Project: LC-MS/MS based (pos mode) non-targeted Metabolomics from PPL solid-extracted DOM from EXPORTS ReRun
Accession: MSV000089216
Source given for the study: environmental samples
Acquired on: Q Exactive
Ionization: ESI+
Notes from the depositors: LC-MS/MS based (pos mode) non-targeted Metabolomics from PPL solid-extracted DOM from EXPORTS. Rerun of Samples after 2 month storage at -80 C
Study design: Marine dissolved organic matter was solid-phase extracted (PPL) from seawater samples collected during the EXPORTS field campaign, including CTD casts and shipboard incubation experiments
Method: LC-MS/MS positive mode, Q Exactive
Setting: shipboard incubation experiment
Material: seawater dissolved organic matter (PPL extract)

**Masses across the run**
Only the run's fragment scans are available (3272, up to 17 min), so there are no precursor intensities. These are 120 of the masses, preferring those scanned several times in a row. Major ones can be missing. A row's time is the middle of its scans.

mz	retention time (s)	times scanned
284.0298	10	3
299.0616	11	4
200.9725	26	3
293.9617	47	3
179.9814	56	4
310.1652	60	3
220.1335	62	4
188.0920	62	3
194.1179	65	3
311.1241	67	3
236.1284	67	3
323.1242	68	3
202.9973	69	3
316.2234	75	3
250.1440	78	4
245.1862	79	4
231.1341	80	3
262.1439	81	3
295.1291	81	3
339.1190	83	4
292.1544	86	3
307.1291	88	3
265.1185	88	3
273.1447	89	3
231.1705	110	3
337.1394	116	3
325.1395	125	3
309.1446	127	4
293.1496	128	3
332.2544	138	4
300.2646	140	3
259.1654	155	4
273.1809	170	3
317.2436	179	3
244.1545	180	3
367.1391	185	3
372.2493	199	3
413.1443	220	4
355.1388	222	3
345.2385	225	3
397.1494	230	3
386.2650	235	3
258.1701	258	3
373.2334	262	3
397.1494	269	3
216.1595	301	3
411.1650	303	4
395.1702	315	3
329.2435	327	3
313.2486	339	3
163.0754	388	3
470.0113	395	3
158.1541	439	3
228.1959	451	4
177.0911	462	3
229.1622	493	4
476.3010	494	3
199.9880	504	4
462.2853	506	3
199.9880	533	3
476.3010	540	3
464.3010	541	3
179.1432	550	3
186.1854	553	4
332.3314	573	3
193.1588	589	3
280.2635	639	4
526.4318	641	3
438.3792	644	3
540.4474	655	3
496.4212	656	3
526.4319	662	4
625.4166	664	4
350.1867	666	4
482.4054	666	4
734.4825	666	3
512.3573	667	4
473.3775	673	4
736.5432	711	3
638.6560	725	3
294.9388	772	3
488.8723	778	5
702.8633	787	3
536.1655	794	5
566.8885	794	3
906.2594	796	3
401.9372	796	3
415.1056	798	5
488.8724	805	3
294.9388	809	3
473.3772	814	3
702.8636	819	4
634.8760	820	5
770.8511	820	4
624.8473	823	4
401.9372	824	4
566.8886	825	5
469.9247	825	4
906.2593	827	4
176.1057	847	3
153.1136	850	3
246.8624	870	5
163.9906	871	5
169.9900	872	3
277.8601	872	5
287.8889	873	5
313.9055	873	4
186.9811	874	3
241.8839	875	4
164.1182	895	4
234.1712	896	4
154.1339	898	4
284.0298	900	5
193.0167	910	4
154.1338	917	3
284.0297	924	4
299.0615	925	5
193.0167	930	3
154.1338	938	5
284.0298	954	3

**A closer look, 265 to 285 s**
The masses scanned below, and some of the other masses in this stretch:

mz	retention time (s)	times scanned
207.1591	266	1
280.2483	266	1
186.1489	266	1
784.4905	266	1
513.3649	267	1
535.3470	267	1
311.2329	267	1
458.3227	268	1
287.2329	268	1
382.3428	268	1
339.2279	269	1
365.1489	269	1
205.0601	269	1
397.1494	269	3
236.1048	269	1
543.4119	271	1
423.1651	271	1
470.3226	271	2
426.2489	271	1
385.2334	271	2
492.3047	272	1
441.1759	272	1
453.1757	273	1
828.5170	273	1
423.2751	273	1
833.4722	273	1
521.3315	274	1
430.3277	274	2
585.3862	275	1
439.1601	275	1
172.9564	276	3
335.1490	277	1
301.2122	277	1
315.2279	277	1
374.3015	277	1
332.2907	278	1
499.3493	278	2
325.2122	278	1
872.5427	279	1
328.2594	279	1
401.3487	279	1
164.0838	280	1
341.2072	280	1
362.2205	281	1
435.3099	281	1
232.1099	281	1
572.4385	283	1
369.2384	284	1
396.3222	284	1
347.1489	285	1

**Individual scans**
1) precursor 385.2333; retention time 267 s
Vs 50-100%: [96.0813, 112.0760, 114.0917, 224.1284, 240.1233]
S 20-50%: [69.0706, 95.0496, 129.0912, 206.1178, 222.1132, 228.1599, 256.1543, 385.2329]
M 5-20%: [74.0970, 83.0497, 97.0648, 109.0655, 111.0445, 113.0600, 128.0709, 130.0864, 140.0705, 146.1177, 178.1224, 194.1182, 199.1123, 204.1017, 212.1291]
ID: Ion C19H33N2O6+, likely [M+H]+ of C19H32N2O6; structure open.
Peak assignments:
  69.0706: C5H9+
  74.0970: C4H12N+
  83.0497: C5H7O+
  95.0496: C6H7O+
  96.0813: C6H10N+
  97.0648: C6H9O+
  109.0655: C7H9O+
  111.0445: C6H7O2+
  112.0760: C6H10NO+
  113.0600: C6H9O2+
  114.0917: C6H12NO+
  128.0709: C6H10NO2+
  129.0912: C7H13O2+
  130.0864: C6H12NO2+
  140.0705: C7H10NO2+
  146.1177: C7H16NO2+
  178.1224: C11H16NO+
  194.1182: C11H16NO2+ (C8H17NO4 lost)
  199.1123: C14H15O+
  204.1017: C12H14NO2+
  206.1178: C12H16NO2+ (C7H17NO4 lost)
  212.1291: C11H18NO3+ (C8H15NO3 lost)
  222.1132: C12H16NO3+ (C7H17NO3 lost)
  224.1284: C12H18NO3+ (C7H15NO3 lost)
  228.1599: C12H22NO3+ (C7H11NO3 lost)
  240.1233: C12H18NO4+ (C7H15NO2 lost)
  256.1543: C13H22NO4+ (C6H11NO2 lost)
  385.2329: C19H33N2O6+ (precursor)

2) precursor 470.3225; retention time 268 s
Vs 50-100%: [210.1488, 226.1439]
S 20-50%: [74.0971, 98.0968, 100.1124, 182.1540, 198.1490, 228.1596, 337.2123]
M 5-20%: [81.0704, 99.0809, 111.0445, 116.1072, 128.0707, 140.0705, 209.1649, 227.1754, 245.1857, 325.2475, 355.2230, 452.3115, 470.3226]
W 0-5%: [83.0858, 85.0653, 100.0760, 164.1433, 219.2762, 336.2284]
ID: Ion C24H44N3O6+, likely [M+H]+ of C24H43N3O6; structure open.
Peak assignments:
  74.0971: C4H12N+
  81.0704: C6H9+
  83.0858: C6H11+
  85.0653: C5H9O+
  98.0968: C6H12N+
  99.0809: C6H11O+
  100.0760: C5H10NO+
  100.1124: C6H14N+
  111.0445: C6H7O2+
  116.1072: C6H14NO+
  128.0707: C6H10NO2+
  140.0705: C7H10NO2+
  164.1433: C11H18N+
  182.1540: C11H20NO+
  198.1490: C11H20NO2+
  209.1649: C12H21N2O+
  210.1488: C12H20NO2+
  226.1439: C12H20NO3+
  227.1754: C12H23N2O2+
  228.1596: C12H22NO3+
  337.2123: C18H29N2O4+ (C6H15NO2 lost)
  355.2230: C18H31N2O5+ (C6H13NO lost)
  470.3226: C24H44N3O6+ (precursor)

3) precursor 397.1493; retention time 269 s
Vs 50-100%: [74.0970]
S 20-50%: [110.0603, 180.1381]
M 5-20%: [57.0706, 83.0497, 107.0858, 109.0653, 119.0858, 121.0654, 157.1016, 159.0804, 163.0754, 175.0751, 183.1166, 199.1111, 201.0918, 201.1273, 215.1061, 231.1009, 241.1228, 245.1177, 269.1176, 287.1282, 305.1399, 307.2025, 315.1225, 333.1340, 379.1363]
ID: Ion formula C19H25O9+; adduct and structure open. A better scan would help confirm this. Much of the strong signal is not assigned to this ion.

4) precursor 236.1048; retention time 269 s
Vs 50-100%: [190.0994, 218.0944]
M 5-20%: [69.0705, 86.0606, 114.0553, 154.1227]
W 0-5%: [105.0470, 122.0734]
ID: Tentative composition C11H19KNO2+. Another ion of the same compound would help confirm this.
Peak assignments:
  69.0705: C5H9+ (C6H10KNO2 lost)
  86.0606: C4H8NO+ (C7H11KO lost)
  114.0553: C5H8NO2+ (C6H11K lost)
  154.1227: C9H16NO+ (C2H3KO lost)
  190.0994: C10H17KN+ (CH2O2 lost)
  218.0944: C11H17KNO+ (H2O lost)

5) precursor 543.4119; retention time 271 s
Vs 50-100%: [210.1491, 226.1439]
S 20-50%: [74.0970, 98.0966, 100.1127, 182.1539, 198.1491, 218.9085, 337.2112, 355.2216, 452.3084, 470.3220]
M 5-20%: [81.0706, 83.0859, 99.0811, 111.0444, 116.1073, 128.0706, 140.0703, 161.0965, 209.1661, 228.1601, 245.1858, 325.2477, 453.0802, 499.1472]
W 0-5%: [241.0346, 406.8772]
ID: By mass alone: 128.0706 C6H10NO2+, 116.1073 C6H14NO+, 111.0444 C6H7O2+, 100.1127 C6H14N+, 99.0811 C6H11O+, 98.0966 C6H12N+, 83.0859 C6H11+, 81.0706 C6H9+, 74.0970 C4H12N+. Tentative formulas, best first: C28H55N4O6+ 0.09.

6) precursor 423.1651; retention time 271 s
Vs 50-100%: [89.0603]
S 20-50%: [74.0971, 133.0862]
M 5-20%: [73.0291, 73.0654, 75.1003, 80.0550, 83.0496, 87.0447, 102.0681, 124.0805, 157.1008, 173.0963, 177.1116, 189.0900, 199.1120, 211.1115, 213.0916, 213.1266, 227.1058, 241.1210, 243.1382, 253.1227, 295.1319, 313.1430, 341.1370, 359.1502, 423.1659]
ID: Tentative composition C21H27O9+.
Peak assignments:
  73.0291: C3H5O2+
  73.0654: C4H9O+
  83.0496: C5H7O+
  87.0447: C4H7O2+
  89.0603: C4H9O2+
  133.0862: C6H13O3+
  157.1008: C12H13+
  173.0963: C12H13O+
  199.1120: C14H15O+
  211.1115: C15H15O+
  213.0916: C14H13O2+
  243.1382: C16H19O2+ (C5H8O7 lost)
  253.1227: C17H17O2+ (C4H10O7 lost)
  359.1502: C20H23O6+ (CH2O2 + H2O lost)
  423.1659: C21H27O9+ (precursor)

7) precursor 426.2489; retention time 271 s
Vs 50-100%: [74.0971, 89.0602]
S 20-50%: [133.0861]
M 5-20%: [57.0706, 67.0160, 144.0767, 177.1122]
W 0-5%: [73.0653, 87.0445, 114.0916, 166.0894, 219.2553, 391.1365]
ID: Tentative composition C22H36NO7+. Another ion of the same compound would help confirm this.
Peak assignments:
  57.0706: C4H9+
  74.0971: C4H12N+
  89.0602: C4H9O2+
  133.0861: C6H13O3+
  177.1122: C8H17O4+

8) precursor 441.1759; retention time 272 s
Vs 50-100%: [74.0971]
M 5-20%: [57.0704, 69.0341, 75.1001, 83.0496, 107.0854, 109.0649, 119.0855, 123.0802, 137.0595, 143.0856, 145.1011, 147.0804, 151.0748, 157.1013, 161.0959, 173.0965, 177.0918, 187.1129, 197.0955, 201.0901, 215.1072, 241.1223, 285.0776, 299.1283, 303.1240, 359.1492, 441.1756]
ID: Tentative composition C21H29O10+. Another ion of the same compound would help confirm this. Much of the strong signal is not assigned to this ion.

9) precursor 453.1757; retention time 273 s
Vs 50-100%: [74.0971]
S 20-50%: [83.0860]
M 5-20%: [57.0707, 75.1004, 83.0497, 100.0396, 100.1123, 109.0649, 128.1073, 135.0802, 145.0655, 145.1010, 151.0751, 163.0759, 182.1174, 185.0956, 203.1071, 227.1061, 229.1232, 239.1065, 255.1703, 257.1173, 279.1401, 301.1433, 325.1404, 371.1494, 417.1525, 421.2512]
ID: Tentative composition C22H29O10+. A better scan would help confirm this. Much of the strong signal is not assigned to this ion.

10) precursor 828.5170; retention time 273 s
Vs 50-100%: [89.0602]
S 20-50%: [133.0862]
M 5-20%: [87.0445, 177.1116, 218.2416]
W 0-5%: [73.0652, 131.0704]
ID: [M+NH4]+ of C36H74O19; best candidate, uncertain: OCCOCCOCCOCCOCCOCCOCCOCCOCCOCCOCCOCCOCCOCCOCCOCCOCCOCCO. Class: Organooxygen compounds.
Peak assignments:
  87.0445: C4H7O2+
  89.0602: C4H9O2+
  133.0862: C6H13O3+
Ranked candidates for C36H74O19 [M+NH4]+:
  OCCOCCOCCOCCOCCOCCOCCOCCOCCOCCOCCOCCOCCOCCOCCOCCOCCOCCO (0.69)
  not listed (0.31)

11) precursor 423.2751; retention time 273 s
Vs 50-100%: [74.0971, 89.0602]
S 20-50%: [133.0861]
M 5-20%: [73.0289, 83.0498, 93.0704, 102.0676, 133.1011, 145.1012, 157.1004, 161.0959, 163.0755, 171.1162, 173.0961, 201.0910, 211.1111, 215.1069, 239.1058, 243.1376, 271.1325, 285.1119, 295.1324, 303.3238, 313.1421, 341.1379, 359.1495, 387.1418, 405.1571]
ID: By mass alone: 173.0961 C12H13O+, 145.1012 C11H13+, 133.1011 C10H13+, 133.0861 C6H13O3+, 93.0704 C7H9+, 89.0602 C4H9O2+, 83.0498 C5H7O+, 74.0971 C4H12N+, 73.0289 C3H5O2+.

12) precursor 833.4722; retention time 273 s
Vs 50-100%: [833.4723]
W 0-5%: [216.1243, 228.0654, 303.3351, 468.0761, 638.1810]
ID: Comes out with scan 10, and together they fit one molecule, C36H74O19, as [M+NH4]+ there and [M+Na]+ here. That would make the ion C36H74NaO19+.

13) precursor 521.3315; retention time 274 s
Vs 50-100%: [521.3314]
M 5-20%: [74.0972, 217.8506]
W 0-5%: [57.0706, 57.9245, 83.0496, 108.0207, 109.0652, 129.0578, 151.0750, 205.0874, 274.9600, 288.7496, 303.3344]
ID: Ion C25H46N4NaO6+, likely [M+Na]+ of C25H46N4O6; structure open. Class: Fatty Acyls. Another ion of the same compound would help confirm this.
Peak assignments:
  57.0706: C4H9+
  74.0972: C4H12N+
  83.0496: C5H7O+
  108.0207: C6H4O2+•
  109.0652: C7H9O+
  129.0578: C9H7N+•
  151.0750: C9H11O2+
  205.0874: C12H13O3+
  521.3314: C25H46N4NaO6+ (precursor)

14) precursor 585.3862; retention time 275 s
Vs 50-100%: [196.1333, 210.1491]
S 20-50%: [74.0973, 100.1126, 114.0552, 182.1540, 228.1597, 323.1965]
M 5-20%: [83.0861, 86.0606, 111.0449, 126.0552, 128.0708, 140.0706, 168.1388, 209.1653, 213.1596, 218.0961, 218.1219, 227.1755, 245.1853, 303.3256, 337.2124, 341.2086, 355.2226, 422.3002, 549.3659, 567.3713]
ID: Ion C29H53N4O8+, likely [M+H]+ of C29H52N4O8; structure open. Class: Fatty Acyls.
Peak assignments:
  74.0973: C4H12N+
  83.0861: C6H11+
  86.0606: C4H8NO+
  100.1126: C6H14N+
  111.0449: C6H7O2+
  114.0552: C5H8NO2+
  126.0552: C6H8NO2+
  128.0708: C6H10NO2+
  140.0706: C7H10NO2+
  168.1388: C10H18NO+
  182.1540: C11H20NO+
  196.1333: C11H18NO2+
  209.1653: C12H21N2O+
  210.1491: C12H20NO2+
  213.1596: C11H21N2O2+
  227.1755: C12H23N2O2+
  228.1597: C12H22NO3+
  337.2124: C18H29N2O4+
  341.2086: C17H29N2O5+
  549.3659: C29H49N4O6+ (2 H2O lost)

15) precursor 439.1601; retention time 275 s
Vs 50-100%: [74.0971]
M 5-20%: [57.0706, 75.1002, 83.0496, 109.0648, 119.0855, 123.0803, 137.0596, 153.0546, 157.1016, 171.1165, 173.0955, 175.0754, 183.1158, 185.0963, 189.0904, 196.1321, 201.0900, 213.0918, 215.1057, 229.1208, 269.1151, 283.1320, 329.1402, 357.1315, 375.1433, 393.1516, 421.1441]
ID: Tentative composition C21H27O10+. A better scan would help confirm this. Much of the strong signal is not assigned to this ion.

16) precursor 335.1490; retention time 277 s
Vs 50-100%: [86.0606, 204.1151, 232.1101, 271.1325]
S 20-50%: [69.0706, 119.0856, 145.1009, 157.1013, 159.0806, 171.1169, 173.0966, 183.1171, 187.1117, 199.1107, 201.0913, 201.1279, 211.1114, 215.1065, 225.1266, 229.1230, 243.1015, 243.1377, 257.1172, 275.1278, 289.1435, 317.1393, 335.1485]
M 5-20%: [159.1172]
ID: Ion C18H23O6+, likely [M+H]+ of C18H22O6; structure open.
Peak assignments:
  69.0706: C5H9+
  119.0856: C9H11+
  145.1009: C11H13+ (C7H10O6 lost)
  157.1013: C12H13+ (C6H10O6 lost)
  159.0806: C11H11O+ (C7H12O5 lost)
  159.1172: C12H15+ (C6H8O6 lost)
  171.1169: C13H15+ (C5H8O6 lost)
  173.0966: C12H13O+ (C6H10O5 lost)
  183.1171: C14H15+ (C4H8O6 lost)
  187.1117: C13H15O+ (C5H8O5 lost)
  201.0913: C13H13O2+ (C5H10O4 lost)
  201.1279: C14H17O+ (C4H6O5 lost)
  204.1151: C13H16O2+•
  211.1114: C15H15O+ (C3H8O5 lost)
  215.1065: C14H15O2+ (C4H8O4 lost)
  229.1230: C15H17O2+ (C3H6O4 lost)
  232.1101: C14H16O3+•
  243.1015: C15H15O3+ (C3H8O3 lost)
  243.1377: C16H19O2+ (C2H4O4 lost)
  257.1172: C16H17O3+ (C2H6O3 lost)
  275.1278: C16H19O4+ (C2H4O2 lost)
  289.1435: C17H21O4+ (CH2O2 lost)
  317.1393: C18H21O5+ (H2O lost)
  335.1485: C18H23O6+ (precursor)

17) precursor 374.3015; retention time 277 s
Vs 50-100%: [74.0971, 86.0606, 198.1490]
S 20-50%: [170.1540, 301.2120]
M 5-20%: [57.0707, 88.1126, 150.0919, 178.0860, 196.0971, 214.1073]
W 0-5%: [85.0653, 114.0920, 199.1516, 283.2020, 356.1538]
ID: By mass alone: 170.1540 C10H20NO+, 150.0919 C9H12NO+, 88.1126 C5H14N+, 86.0606 C4H8NO+, 74.0971 C4H12N+. Tentative formulas, best first: C19H40N3O4+ 0.14.

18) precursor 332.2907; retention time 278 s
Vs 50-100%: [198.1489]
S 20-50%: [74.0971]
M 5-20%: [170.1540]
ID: By mass alone: 170.1540 C10H20NO+, 74.0971 C4H12N+.

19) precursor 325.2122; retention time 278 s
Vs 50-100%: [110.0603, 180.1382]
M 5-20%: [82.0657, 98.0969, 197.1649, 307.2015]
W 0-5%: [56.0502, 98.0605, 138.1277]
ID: Ion formula C17H29N2O4+; adduct and structure open.
Peak assignments:
  56.0502: C3H6N+
  82.0657: C5H8N+
  98.0969: C6H12N+
  110.0603: C6H8NO+
  138.1277: C9H16N+ (C8H13NO4 lost)
  180.1382: C11H18NO+ (C6H11NO3 lost)
  197.1649: C11H21N2O+ (C6H8O3 lost)

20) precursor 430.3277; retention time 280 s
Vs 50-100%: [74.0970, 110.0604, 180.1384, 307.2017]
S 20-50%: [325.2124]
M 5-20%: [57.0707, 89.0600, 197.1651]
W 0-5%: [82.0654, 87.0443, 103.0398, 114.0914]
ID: By mass alone: 110.0604 C6H8NO+, 89.0600 C4H9O2+, 74.0970 C4H12N+. Tentative formulas, best first: C22H44N3O5+ 0.26.

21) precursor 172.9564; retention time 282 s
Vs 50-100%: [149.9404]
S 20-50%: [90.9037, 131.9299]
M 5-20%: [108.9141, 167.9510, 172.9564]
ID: Reads as inorganic or metal-containing ion.

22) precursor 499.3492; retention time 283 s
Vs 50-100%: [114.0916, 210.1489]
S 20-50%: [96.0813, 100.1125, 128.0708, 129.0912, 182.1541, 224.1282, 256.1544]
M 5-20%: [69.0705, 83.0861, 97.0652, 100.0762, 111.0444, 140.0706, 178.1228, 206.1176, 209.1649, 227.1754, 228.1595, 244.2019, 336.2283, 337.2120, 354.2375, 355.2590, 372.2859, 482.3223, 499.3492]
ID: Comes out with scan 13, and together they fit one molecule, C25H46N4O6, as [M+Na]+ there and [M+H]+ here. The ion is then C25H47N4O6+.
Peak assignments:
  69.0705: C5H9+
  83.0861: C6H11+
  96.0813: C6H10N+
  97.0652: C6H9O+
  100.0762: C5H10NO+
  100.1125: C6H14N+
  111.0444: C6H7O2+
  114.0916: C6H12NO+
  128.0708: C6H10NO2+
  129.0912: C7H13O2+
  140.0706: C7H10NO2+
  178.1228: C11H16NO+
  182.1541: C11H20NO+
  206.1176: C12H16NO2+
  209.1649: C12H21N2O+
  210.1489: C12H20NO2+
  224.1282: C12H18NO3+
  227.1754: C12H23N2O2+
  228.1595: C12H22NO3+
  244.2019: C12H26N3O2+
  256.1544: C13H22NO4+
  336.2283: C18H30N3O3+ (C7H17NO3 lost)
  372.2859: C19H38N3O4+ (C6H9NO2 lost)
  499.3492: C25H47N4O6+ (precursor)

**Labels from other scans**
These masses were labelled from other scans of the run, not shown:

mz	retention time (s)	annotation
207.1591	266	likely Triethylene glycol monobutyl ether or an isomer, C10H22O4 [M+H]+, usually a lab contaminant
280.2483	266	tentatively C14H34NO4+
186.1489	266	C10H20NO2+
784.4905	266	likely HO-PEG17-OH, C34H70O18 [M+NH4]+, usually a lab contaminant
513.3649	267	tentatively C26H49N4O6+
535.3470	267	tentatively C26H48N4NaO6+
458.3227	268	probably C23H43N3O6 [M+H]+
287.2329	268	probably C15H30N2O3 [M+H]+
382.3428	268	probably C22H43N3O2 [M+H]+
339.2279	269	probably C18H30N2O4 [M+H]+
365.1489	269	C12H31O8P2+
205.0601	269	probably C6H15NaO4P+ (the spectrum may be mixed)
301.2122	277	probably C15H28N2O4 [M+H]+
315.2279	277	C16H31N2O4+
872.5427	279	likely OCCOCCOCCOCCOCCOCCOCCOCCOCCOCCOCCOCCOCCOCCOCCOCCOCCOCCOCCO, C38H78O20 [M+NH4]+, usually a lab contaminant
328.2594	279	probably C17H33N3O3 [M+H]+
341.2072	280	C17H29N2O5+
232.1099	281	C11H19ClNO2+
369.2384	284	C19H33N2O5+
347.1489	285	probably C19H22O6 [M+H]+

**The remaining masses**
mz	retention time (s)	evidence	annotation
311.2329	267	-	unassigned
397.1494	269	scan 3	probably C19H25O9+ (the spectrum may be mixed)
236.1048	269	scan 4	tentatively C11H19KNO2+
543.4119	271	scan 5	unassigned
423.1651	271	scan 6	tentatively C21H27O9+
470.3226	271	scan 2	probably C24H43N3O6 [M+H]+
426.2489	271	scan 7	tentatively C22H36NO7+
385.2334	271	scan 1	probably C19H32N2O6 [M+H]+
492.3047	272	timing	probably [M+Na]+ of the molecule that gives 470.3226 (C24H43N3O6)
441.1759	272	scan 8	tentatively C21H29O10+ (the spectrum may be mixed)
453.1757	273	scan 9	tentatively C22H29O10+ (the spectrum may be mixed)
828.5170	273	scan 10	tentatively OCCOCCOCCOCCOCCOCCOCCOCCOCCOCCOCCOCCOCCOCCOCCOCCOCCOCCO, C36H74O19 [M+NH4]+, usually a lab contaminant
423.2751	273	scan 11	unassigned
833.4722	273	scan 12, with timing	probably [M+Na]+ of the molecule that gives 828.5170 (C36H74O19), usually a lab contaminant
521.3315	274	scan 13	probably C25H46N4O6 [M+Na]+
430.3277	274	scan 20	unassigned
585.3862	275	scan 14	probably C29H52N4O8 [M+H]+
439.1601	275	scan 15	tentatively C21H27O10+ (the spectrum may be mixed)
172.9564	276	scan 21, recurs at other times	probably an inorganic or metal-containing ion (perhaps background, or a peak's tail)
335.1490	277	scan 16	probably C18H22O6 [M+H]+
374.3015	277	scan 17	unassigned
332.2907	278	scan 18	unassigned
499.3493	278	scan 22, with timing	probably [M+H]+ of the molecule that gives 521.3315 (C25H46N4O6)
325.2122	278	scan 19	C17H29N2O4+
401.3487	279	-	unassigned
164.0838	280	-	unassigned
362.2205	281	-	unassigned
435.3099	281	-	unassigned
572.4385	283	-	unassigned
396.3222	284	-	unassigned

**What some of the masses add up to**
- At 271 s, 2 masses probably come from one molecule, C24H43N3O6: 470.3226 [M+H]+ and 492.3047 [M+Na]+.
- At 273 s, 2 masses probably come from one molecule, tentatively OCCOCCOCCOCCOCCOCCOCCOCCOCCOCCOCCOCCOCCOCCOCCOCCOCCOCCO (C36H74O19), usually a lab contaminant: 828.5170 [M+NH4]+ and 833.4722 [M+Na]+.
- At 274 s, 2 masses probably come from one molecule, C25H46N4O6: 521.3315 [M+Na]+ and 499.3493 [M+H]+.